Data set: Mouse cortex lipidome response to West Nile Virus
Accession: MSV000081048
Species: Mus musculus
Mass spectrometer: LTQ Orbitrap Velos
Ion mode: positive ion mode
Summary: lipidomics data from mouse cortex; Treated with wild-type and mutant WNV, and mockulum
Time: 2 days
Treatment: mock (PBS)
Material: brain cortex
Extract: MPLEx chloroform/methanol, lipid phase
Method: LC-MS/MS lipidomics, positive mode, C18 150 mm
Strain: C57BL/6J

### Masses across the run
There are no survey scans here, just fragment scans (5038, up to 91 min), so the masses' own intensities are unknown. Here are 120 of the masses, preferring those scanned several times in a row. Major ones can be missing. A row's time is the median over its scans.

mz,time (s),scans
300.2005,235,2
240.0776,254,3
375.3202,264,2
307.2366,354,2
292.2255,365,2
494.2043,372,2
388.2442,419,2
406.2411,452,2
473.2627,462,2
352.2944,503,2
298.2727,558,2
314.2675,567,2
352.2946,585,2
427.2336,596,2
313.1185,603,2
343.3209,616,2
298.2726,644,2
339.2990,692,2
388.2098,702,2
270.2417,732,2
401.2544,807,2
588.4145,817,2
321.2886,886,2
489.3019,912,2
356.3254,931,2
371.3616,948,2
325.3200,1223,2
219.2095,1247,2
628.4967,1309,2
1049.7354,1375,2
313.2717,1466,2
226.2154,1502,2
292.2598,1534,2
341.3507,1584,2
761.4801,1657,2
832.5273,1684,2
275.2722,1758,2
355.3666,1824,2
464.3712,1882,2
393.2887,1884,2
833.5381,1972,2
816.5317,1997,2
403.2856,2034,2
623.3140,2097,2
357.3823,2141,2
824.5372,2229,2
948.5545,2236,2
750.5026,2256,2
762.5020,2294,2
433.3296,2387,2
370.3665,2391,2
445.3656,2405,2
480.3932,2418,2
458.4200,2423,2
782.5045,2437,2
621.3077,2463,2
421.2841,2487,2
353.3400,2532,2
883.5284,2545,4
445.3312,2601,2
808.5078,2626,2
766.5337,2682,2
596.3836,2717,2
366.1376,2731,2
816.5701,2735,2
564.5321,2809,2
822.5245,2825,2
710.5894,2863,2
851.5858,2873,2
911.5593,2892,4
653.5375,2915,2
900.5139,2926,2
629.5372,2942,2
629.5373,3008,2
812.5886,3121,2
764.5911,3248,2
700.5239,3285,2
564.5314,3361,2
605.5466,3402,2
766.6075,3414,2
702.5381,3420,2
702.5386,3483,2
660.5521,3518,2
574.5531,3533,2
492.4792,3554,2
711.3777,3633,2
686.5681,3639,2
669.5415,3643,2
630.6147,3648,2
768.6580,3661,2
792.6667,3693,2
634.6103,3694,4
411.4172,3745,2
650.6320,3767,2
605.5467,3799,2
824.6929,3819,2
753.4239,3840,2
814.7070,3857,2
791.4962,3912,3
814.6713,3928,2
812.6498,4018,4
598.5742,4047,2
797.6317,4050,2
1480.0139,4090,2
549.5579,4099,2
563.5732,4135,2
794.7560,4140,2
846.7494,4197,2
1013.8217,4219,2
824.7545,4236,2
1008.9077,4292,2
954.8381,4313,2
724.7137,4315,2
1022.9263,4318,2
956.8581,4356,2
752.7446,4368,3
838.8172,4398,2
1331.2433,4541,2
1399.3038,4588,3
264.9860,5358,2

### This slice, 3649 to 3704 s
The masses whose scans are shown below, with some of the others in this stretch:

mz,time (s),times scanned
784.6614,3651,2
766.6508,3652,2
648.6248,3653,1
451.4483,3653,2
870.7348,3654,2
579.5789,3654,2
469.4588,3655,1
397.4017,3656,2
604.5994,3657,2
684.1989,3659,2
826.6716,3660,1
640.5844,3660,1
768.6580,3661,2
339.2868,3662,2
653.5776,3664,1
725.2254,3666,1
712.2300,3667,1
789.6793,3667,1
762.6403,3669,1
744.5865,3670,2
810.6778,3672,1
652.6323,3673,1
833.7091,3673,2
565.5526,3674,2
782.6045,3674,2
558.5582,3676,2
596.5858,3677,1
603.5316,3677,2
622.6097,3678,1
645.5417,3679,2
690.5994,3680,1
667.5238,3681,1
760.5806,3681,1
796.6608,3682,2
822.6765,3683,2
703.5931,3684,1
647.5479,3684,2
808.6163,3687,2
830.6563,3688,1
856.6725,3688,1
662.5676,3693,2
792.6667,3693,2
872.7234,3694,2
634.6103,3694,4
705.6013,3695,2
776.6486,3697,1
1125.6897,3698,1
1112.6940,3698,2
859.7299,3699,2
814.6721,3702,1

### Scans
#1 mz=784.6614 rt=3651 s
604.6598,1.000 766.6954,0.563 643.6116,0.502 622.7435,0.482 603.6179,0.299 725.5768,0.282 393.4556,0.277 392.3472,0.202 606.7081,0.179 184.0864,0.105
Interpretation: Composition C46H90NO8+; not identified further. A better scan would help confirm this.

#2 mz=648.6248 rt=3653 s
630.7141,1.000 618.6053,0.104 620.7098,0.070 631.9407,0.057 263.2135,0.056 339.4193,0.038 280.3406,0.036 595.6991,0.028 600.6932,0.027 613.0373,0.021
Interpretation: Likely inorganic or metal-containing ion.

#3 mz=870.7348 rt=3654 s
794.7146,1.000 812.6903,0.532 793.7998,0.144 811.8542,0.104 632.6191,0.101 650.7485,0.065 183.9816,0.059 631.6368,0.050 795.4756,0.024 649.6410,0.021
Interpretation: Ion formula probably C51H100NO9+. A better scan would help confirm this.

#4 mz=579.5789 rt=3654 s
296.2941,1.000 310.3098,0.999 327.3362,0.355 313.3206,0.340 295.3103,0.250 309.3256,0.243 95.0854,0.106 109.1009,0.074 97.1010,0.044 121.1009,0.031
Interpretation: [M+H]+ of C37H74N2O2; probably N-[2-(heptadecanoylamino)ethyl]octadecanamide, CCCCCCCCCCCCCCCCCC(=O)NCCNC(=O)CCCCCCCCCCCCCCCC or a near isomer. Likely class: Fatty Acyls.
Assigned peaks:
  327.3362: C20H43N2O+
  313.3206: C19H41N2O+
  310.3098: C20H40NO+
  309.3256: C20H41N2+
  296.2941: C19H38NO+
  295.3103: C19H39N2+
  109.1009: C8H13+
  97.1010: C7H13+
  95.0854: C7H11+

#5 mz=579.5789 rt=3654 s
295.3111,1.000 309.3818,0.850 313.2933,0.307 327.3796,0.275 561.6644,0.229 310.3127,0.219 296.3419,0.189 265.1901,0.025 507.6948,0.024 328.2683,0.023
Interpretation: Ion formula probably C37H75N2O2+.

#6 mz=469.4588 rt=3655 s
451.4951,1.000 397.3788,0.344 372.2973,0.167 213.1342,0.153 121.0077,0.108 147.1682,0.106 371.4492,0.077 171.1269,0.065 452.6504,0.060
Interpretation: Ion formula probably C30H61O3+. A better scan would help confirm this.

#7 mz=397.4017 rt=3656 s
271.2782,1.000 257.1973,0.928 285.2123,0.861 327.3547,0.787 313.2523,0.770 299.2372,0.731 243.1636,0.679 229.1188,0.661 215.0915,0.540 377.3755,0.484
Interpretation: Ion formula probably C26H53O2+. Some main peaks are unassigned, so the spectrum may be mixed.

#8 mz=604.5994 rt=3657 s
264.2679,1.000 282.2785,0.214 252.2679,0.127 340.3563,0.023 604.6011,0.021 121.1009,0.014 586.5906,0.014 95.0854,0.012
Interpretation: Composition C40H78NO2+; not identified further. Likely class: Sphingolipids.
Assigned peaks:
  604.6011: C40H78NO2+ (precursor)
  282.2785: C18H36NO+
  264.2679: C18H34N+
  252.2679: C17H34N+

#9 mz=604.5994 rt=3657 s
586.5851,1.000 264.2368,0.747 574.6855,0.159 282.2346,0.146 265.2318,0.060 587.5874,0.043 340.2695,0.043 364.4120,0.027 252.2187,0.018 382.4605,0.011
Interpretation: Composition C40H78NO2+; not identified further. A better scan would help confirm this.

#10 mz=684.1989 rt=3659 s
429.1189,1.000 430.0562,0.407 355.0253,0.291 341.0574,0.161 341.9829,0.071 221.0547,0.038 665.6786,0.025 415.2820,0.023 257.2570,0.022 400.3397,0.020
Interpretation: Likely siloxane background ion. A better scan would help confirm this.

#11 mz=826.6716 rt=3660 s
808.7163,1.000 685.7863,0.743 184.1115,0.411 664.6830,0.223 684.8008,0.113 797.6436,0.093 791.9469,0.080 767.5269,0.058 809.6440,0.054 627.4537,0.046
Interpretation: Ion formula probably C48H92NO9+. A better scan would help confirm this.

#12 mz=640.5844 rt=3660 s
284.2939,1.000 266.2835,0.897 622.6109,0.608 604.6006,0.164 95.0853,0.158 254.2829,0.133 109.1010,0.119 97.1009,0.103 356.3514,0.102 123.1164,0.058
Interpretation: Composition C39H78NO5+; not identified further. Likely class: Glycerolipids.
Assigned peaks:
  356.3514: C22H46NO2+
  284.2939: C18H38NO+
  266.2835: C18H36N+
  254.2829: C17H36N+
  123.1164: C9H15+
  109.1010: C8H13+
  97.1009: C7H13+
  95.0853: C7H11+

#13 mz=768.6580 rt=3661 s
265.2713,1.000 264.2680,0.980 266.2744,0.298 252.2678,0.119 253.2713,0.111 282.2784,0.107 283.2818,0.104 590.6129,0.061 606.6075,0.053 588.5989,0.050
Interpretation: Ion formula probably C46H88NO7+. What was isolated is the M+2 isotope of that ion.

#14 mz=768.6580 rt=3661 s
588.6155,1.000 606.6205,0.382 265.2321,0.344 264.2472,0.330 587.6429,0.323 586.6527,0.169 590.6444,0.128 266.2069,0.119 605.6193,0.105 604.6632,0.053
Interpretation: Ion formula probably C46H88NO7+. What was isolated is the M+2 isotope of that ion.

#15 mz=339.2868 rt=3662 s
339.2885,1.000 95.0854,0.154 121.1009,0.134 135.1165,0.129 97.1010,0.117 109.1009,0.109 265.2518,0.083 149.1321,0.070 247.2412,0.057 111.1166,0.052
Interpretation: C21H39O3+; most likely C21H40O4 as [M+H-H2O]+. No structure assigned.
Assigned peaks:
  339.2885: C21H39O3+ (precursor)
  265.2518: C18H33O+
  247.2412: C18H31+
  149.1321: C11H17+
  135.1165: C10H15+
  121.1009: C9H13+
  111.1166: C8H15+
  109.1009: C8H13+
  97.1010: C7H13+
  95.0854: C7H11+

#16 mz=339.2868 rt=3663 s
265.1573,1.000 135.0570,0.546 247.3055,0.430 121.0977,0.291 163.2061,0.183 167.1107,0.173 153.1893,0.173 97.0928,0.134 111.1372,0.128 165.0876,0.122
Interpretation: Composition C21H39O3+; not identified further. A better scan would help confirm this. Some main peaks are unassigned, so the spectrum may be mixed.

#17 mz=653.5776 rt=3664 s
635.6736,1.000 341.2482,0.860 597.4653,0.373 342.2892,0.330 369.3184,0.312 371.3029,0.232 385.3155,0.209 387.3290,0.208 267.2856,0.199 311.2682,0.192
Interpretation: Ion formula probably C42H78NaO3+. This ion alone may not settle the call.

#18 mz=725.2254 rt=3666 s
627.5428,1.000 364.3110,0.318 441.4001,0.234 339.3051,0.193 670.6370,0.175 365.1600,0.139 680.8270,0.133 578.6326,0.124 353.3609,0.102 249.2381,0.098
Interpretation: Ion formula probably C33H41O18+. A better scan would help confirm this. Some main peaks are unassigned, so the spectrum may be mixed.

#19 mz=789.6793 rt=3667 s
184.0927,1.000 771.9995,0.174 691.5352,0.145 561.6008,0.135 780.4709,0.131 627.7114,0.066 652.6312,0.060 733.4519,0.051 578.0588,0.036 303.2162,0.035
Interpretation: Composition C45H94N2O6P+; not identified further. A better scan would help confirm this.

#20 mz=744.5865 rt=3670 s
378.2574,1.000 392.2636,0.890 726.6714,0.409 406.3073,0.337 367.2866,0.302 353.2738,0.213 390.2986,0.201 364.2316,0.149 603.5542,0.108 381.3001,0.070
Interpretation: Ion formula probably C42H83NO7P+. A better scan would help confirm this.

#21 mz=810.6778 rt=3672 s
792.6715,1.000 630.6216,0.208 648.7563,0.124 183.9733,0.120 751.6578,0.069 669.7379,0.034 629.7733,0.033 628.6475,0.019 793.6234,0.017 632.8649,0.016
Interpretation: Ion formula probably C48H92NO8+. A better scan would help confirm this.
Assigned peaks:
  792.6715: C48H90NO7+

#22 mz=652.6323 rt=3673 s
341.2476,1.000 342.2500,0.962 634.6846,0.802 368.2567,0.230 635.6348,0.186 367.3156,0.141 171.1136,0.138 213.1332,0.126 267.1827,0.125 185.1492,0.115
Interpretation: No formula scored well. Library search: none.

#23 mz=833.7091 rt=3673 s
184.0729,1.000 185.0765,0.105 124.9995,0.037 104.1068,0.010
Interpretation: C47H98N2O7P+; most likely C47H97N2O7P as [M+H]+. No structure assigned.
Assigned peaks:
  184.0729: C5H15NO4P+

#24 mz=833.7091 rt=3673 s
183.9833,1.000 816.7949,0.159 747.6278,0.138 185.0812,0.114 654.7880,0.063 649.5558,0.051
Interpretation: Ion formula probably C47H98N2O7P+. A better scan would help confirm this.

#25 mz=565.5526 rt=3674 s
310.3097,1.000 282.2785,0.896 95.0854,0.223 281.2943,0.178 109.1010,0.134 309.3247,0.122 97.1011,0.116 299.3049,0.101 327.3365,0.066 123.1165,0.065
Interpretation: Low-mass fragments fit 123.1165 C9H15+, 109.1010 C8H13+, 97.1011 C7H13+, 95.0854 C7H11+. No formula scored well. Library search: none.

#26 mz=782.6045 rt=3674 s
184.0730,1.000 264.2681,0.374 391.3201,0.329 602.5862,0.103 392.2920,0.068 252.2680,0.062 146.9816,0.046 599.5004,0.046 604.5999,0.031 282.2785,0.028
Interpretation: Ion formula probably C45H85NO7P+.
Assigned peaks:
  602.5862: C40H76NO2+
  599.5004: C39H67O4+
  392.2920: C20H43NO4P+
  391.3201: C25H43O3+
  264.2681: C18H34N+
  252.2680: C17H34N+
  184.0730: C5H15NO4P+

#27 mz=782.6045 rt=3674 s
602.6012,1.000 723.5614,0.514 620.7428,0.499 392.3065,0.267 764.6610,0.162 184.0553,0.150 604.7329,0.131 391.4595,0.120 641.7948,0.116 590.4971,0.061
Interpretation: Ion formula probably C45H85NO7P+. A better scan would help confirm this.

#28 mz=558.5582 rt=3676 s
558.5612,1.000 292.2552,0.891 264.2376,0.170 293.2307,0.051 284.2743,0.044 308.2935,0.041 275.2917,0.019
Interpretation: Composition C38H72NO+; not identified further. A better scan would help confirm this. Some main peaks are unassigned, so the spectrum may be mixed.

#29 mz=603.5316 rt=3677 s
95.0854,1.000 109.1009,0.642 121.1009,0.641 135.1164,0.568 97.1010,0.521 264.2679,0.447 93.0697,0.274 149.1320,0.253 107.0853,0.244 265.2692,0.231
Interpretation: C39H71O4+; most likely C39H72O5 as [M+H-H2O]+. No structure assigned. Likely class: Glycerolipids. A better scan would help confirm this.
Assigned peaks:
  149.1320: C11H17+
  135.1164: C10H15+
  121.1009: C9H13+
  109.1009: C8H13+
  107.0853: C8H11+
  97.1010: C7H13+
  95.0854: C7H11+
  93.0697: C7H9+

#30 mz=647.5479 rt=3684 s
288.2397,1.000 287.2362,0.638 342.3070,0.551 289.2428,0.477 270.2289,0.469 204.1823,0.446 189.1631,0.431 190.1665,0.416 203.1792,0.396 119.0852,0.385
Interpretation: Low-mass fragments fit 119.0852 C9H11+. No formula scored well. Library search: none.

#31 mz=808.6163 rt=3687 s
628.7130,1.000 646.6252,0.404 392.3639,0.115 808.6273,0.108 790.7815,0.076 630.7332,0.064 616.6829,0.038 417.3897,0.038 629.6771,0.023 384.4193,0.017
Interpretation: Composition C47H87NO7P+; not identified further. A better scan would help confirm this. Some main peaks are unassigned, so the spectrum may be mixed.

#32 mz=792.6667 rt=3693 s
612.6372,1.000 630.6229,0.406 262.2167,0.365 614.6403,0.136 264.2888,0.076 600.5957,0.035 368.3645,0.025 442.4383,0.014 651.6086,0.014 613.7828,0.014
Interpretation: Composition C48H90NO7+; not identified further. A better scan would help confirm this.

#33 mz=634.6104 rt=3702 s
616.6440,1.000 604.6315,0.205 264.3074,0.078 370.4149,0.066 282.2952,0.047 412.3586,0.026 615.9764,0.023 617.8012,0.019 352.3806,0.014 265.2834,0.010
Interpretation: Composition C41H80NO3+; not identified further. A better scan would help confirm this. Some main peaks are unassigned, so the spectrum may be mixed.

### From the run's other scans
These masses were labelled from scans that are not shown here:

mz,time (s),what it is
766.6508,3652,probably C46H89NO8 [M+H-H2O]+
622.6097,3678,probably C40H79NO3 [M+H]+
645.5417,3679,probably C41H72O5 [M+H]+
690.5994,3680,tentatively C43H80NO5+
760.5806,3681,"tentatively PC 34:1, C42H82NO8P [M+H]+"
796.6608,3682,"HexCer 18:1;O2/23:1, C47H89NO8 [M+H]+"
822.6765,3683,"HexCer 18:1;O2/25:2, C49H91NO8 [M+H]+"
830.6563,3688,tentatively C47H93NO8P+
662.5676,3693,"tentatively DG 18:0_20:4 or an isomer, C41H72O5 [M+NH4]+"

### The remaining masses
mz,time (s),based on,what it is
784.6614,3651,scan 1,probably C46H90NO8+
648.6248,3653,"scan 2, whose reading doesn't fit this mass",unlabelled
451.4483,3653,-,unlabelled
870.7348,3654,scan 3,tentatively C51H100NO9+
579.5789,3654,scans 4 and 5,"likely N-[2-(heptadecanoylamino)ethyl]octadecanamide or an isomer, C37H74N2O2 [M+H]+, usually a lab contaminant"
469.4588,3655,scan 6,tentatively C30H61O3+
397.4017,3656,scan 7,tentatively C26H53O2+ (the spectrum may be mixed)
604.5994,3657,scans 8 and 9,C40H78NO2+
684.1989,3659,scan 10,probably a siloxane background ion
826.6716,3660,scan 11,tentatively C48H92NO9+
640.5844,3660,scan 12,C39H78NO5+
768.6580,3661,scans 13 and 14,perhaps an isotope peak of C46H88NO7+
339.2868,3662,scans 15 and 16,probably C21H40O4 [M+H-H2O]+
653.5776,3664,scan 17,tentatively C42H78NaO3+
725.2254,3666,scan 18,tentatively C33H41O18+ (the spectrum may be mixed)
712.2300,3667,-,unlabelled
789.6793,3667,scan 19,probably C45H94N2O6P+
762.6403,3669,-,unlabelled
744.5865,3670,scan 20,tentatively C42H83NO7P+
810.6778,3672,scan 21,tentatively C48H92NO8+
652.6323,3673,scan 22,unlabelled
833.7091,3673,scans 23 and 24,probably C47H97N2O7P [M+H]+
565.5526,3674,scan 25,unlabelled
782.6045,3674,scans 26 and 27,tentatively C45H85NO7P+
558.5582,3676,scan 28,probably C38H72NO+ (the spectrum may be mixed)
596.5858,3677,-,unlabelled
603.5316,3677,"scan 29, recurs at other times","probably C39H72O5 [M+H-H2O]+ (perhaps background, or a peak's tail)"
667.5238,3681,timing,probably [M+Na]+ of the molecule that gives 645.5417 (C41H72O5)
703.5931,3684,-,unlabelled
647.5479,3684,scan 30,unlabelled
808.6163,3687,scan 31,probably C47H87NO7P+ (the spectrum may be mixed)
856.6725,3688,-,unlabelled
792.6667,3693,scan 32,probably C48H90NO7+
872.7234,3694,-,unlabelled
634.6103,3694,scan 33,probably C41H80NO3+ (the spectrum may be mixed)
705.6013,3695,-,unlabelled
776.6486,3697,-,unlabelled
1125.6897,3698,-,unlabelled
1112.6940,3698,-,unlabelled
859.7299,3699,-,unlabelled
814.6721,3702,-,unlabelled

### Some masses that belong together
- At 3679 s, 2 masses probably come from one molecule, C41H72O5: 645.5417 [M+H]+ and 667.5238 [M+Na]+.